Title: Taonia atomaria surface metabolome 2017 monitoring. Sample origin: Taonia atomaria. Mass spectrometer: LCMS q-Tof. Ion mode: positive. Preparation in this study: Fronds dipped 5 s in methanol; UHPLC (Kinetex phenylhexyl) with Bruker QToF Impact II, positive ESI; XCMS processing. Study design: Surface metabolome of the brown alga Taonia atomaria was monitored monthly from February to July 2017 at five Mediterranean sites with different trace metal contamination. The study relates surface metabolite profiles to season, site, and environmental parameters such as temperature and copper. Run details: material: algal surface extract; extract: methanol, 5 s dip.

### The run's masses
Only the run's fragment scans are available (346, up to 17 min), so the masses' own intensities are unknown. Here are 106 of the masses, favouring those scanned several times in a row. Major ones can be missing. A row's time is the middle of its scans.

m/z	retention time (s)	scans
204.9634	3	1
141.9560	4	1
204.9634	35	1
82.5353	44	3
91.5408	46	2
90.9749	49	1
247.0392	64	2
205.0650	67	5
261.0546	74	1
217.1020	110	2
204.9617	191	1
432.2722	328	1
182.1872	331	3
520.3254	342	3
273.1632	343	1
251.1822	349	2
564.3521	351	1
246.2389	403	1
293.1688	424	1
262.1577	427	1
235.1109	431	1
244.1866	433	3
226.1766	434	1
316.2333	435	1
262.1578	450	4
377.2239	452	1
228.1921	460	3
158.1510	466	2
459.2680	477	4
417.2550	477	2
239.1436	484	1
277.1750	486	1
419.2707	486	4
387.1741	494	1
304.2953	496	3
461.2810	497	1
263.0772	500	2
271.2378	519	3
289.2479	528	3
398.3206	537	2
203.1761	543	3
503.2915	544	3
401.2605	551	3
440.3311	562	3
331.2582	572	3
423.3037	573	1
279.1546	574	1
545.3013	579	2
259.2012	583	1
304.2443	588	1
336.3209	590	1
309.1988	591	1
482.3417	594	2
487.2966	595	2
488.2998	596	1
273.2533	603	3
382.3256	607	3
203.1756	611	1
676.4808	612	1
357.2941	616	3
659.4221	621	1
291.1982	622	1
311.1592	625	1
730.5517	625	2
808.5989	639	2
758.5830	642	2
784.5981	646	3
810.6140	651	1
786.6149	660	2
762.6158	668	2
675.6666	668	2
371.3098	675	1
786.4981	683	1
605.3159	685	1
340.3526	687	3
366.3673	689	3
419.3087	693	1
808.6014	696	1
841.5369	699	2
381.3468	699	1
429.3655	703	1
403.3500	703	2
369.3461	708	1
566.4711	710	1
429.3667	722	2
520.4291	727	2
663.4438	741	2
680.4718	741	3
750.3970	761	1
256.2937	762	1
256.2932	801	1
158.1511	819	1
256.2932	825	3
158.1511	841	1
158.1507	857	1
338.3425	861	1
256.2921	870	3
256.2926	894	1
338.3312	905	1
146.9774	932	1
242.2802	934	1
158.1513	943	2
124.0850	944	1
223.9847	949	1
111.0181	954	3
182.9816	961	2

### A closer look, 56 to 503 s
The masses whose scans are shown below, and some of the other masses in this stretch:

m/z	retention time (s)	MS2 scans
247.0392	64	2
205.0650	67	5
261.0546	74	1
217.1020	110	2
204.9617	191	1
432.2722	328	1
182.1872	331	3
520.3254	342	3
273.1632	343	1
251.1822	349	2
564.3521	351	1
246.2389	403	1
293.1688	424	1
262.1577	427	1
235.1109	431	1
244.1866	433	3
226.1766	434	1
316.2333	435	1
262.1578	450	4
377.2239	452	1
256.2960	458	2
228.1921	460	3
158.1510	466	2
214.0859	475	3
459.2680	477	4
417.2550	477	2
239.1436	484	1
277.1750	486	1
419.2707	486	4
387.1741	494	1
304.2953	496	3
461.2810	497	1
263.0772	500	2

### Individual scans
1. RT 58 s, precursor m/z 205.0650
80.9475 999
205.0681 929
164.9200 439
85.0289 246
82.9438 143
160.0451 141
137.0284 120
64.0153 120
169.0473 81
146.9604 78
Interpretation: Neutral losses: CH3NO to 160.0451. Low-mass fragments fit 85.0289 C4H5O2+.

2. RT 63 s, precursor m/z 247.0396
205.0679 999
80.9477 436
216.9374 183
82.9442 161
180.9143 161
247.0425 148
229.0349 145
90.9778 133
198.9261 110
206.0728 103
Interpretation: Likely inorganic or metal-containing ion.

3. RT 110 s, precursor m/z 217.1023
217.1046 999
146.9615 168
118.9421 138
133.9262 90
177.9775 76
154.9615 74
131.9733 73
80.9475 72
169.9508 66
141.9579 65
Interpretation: Unknown.

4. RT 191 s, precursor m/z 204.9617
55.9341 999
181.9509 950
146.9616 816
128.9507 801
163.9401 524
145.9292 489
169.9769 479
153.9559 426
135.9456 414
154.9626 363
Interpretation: Likely inorganic or metal-containing ion.

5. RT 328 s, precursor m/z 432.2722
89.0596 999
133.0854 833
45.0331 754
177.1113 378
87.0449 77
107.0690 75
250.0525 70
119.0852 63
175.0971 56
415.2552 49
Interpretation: Ranked ion formulas (unconfirmed): C25H38NO5+ 0.59. Under C25H38NO5+: fragments: 175.0971 C8H15O4+, 119.0852 C9H11+, 87.0449 C4H7O2+, 45.0331 C2H5O+.

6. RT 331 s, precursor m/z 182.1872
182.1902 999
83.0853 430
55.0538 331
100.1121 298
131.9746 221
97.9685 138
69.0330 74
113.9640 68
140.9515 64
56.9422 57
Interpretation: The ion is C12H24N+.
Assigned peaks: 182.1902 = precursor; 100.1121 = C6H14N+ (loss of C6H10); 83.0853 = C6H11+ (loss of C6H13N); 55.0538 = C4H7+

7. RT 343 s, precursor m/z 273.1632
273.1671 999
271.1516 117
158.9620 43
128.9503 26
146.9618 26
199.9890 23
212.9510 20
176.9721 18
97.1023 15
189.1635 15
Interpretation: No annotation.

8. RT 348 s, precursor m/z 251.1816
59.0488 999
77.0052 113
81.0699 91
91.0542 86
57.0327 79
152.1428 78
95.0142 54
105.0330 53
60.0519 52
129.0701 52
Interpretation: Likely formula C12H26O5 ([M+H]+, ion C12H27O5+). A better scan would help confirm this.
Assigned peaks: 91.0542 = C7H7+; 81.0699 = C6H9+; 59.0488 = C3H7O+; 57.0327 = C3H5O+
Ranked candidates for C12H26O5 [M+H]+: Tetrapropylene glycol, CC(O)COC(C)COC(C)COC(C)CO (43%); CC(O)COC(C)COCC(C)OCC(C)O (4%); other (53%)

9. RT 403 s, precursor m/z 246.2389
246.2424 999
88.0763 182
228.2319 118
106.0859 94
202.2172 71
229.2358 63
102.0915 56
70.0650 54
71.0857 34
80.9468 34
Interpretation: Unknown.

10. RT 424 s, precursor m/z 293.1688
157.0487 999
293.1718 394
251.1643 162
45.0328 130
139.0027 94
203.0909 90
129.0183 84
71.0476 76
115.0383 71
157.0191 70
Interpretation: Low-mass fragments fit 115.0383 C5H7O3+, 45.0328 C2H5O+.

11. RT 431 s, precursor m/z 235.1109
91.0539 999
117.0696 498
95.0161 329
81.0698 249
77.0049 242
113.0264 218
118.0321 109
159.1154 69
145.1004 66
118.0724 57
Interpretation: Low-mass fragments fit 117.0696 C9H9+, 91.0539 C7H7+, 81.0698 C6H9+. Possible markers: 91.0539 (benzyl or tropylium).

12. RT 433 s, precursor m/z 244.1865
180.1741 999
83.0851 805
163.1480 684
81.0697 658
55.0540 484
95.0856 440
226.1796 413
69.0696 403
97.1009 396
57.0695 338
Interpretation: No confident match or formula.

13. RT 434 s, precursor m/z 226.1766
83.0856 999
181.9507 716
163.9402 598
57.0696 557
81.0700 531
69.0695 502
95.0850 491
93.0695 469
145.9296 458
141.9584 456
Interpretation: Low-mass fragments fit 57.0696 C4H9+.

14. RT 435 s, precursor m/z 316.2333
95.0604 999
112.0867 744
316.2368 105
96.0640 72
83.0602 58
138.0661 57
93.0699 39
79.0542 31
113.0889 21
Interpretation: Likely formula C19H29N3O ([M+H]+, ion C19H30N3O+).
Assigned peaks: 316.2368 = precursor; 138.0661 = C6H8N3O+; 112.0867 = C5H10N3+; 95.0604 = C5H7N2+; 83.0602 = C4H7N2+

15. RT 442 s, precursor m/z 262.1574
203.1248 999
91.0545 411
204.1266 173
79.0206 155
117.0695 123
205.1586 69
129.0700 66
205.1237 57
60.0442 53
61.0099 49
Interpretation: Low-mass fragments fit 129.0700 C10H9+, 117.0695 C9H9+, 91.0545 C7H7+, 60.0442 C2H6NO+. Possible markers: 91.0545 (benzyl or tropylium).

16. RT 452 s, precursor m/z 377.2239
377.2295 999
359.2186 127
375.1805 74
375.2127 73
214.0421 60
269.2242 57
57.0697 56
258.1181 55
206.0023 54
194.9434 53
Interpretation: Low-mass fragments fit 57.0697 C4H9+.

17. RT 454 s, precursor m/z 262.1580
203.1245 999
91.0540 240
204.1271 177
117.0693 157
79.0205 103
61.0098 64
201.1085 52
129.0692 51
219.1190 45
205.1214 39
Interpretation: Low-mass fragments fit 129.0692 C10H9+, 117.0693 C9H9+, 91.0540 C7H7+. Possible markers: 91.0540 (benzyl or tropylium).

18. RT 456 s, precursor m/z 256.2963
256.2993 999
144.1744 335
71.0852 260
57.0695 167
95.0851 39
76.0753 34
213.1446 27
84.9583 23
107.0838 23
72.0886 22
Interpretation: Best ion formula, uncertain: C17H38N+. A better scan would help confirm this.
Assigned peaks: 256.2993 = precursor; 144.1744 = C9H22N+; 71.0852 = C5H11+; 57.0695 = C4H9+

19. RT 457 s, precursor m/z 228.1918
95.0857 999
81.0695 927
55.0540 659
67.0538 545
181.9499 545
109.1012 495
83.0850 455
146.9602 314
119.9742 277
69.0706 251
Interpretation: Unknown.

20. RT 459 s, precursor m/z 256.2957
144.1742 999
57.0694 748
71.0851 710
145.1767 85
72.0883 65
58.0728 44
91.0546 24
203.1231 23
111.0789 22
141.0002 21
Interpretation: Best ion formula, uncertain: C17H38N+.
Assigned peaks: 144.1742 = C9H22N+; 71.0851 = C5H11+; 57.0694 = C4H9+

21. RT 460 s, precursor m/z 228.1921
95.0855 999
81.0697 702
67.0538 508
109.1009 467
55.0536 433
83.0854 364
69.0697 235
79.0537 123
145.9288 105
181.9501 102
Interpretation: Not annotated.

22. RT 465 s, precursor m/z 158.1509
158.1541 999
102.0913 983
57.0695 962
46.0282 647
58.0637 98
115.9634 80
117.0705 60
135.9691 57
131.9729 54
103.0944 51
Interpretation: Unassigned.

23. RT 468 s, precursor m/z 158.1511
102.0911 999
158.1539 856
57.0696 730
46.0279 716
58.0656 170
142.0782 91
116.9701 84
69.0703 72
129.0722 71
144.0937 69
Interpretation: Likely formula C9H19NO ([M+H]+, ion C9H20NO+).
Assigned peaks: 158.1539 = precursor; 102.0911 = C5H12NO+ (loss of C4H8); 69.0703 = C5H9+ (loss of C4H11NO); 58.0656 = C3H8N+; 57.0696 = C4H9+; 46.0279 = CH4NO+

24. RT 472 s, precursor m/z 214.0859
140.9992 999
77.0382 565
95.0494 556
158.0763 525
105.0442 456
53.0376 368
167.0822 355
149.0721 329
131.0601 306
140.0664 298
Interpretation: Low-mass fragments fit 105.0442 C6H5N2+, 95.0494 C6H7O+, 77.0382 C6H5+, 53.0376 C4H5+.

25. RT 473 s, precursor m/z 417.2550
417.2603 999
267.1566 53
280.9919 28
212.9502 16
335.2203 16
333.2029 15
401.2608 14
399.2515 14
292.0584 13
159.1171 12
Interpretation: Best ion formula, uncertain: C21H38FN2O3S+.

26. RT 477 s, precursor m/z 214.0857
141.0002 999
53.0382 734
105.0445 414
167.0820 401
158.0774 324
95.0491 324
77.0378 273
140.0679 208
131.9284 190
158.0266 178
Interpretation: Low-mass fragments fit 105.0445 C6H5N2+, 77.0378 C6H5+, 53.0382 C4H5+.

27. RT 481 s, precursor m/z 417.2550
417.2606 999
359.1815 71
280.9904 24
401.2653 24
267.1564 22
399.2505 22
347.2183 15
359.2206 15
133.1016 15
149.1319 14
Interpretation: Low-mass fragments fit 149.1319 C11H17+, 133.1016 C10H13+.

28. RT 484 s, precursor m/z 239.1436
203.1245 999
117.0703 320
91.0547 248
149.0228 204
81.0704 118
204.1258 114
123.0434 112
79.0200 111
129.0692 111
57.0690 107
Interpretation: Neutral losses: 2 H2O to 203.1245. Low-mass fragments fit 129.0692 C10H9+, 117.0703 C9H9+, 91.0547 C7H7+, 81.0704 C6H9+, 57.0690 C4H9+. Possible markers: 91.0547 (benzyl or tropylium).

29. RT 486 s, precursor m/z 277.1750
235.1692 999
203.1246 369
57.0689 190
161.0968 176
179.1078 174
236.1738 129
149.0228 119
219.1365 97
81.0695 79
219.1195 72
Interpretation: Best ion formula, uncertain: C15H26NaO3+.
Assigned peaks: 235.1692 = C15H23O2+; 81.0695 = C6H9+; 57.0689 = C4H9+

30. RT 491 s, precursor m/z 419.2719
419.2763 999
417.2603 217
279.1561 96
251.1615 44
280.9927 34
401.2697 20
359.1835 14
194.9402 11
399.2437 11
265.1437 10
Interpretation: Ranked ion formulas (unconfirmed): C20H39N2O7+ 0.13.

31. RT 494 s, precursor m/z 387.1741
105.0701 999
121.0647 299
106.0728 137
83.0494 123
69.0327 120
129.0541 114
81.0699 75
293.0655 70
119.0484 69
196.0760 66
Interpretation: Best ion formula, uncertain: C20H28NaO6+.
Assigned peaks: 129.0541 = C6H9O3+; 121.0647 = C8H9O+; 119.0484 = C8H7O+; 105.0701 = C8H9+; 83.0494 = C5H7O+; 81.0699 = C6H9+; 69.0327 = C4H5O+

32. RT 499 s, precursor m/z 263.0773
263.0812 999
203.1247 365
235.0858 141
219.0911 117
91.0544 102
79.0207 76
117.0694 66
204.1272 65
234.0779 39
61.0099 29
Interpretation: Low-mass fragments fit 117.0694 C9H9+.

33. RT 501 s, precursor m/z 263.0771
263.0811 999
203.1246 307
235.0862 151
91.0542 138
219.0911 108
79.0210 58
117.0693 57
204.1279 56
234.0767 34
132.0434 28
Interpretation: Low-mass fragments fit 117.0693 C9H9+, 91.0542 C7H7+. Possible markers: 91.0542 (benzyl or tropylium).

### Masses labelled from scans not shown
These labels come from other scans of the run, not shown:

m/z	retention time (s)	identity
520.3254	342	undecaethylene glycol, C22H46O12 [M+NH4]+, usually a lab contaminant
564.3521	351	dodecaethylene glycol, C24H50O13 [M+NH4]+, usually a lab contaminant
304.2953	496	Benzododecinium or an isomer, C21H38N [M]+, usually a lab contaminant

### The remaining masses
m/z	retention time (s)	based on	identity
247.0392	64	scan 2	probably an inorganic or metal-containing ion
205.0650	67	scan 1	unknown
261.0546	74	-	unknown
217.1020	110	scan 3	unknown
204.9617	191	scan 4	probably an inorganic or metal-containing ion
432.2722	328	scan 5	unknown
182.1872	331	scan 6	C12H24N+
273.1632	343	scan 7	unknown
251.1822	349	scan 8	probably C12H26O5 [M+H]+
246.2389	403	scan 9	unknown
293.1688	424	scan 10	unknown
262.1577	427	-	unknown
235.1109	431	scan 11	unknown
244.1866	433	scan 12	unknown
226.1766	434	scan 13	unknown
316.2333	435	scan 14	probably C19H29N3O [M+H]+
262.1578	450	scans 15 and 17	unknown
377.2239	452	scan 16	unknown
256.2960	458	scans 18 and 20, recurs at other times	tentatively C17H38N+ (perhaps background, or a peak's tail)
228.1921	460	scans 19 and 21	unknown
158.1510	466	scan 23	probably C9H19NO [M+H]+
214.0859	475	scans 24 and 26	unknown
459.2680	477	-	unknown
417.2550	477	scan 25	tentatively C21H38FN2O3S+
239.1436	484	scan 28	unknown
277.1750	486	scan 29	tentatively C15H26NaO3+
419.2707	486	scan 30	unknown
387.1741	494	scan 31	tentatively C20H28NaO6+
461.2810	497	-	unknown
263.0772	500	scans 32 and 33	unknown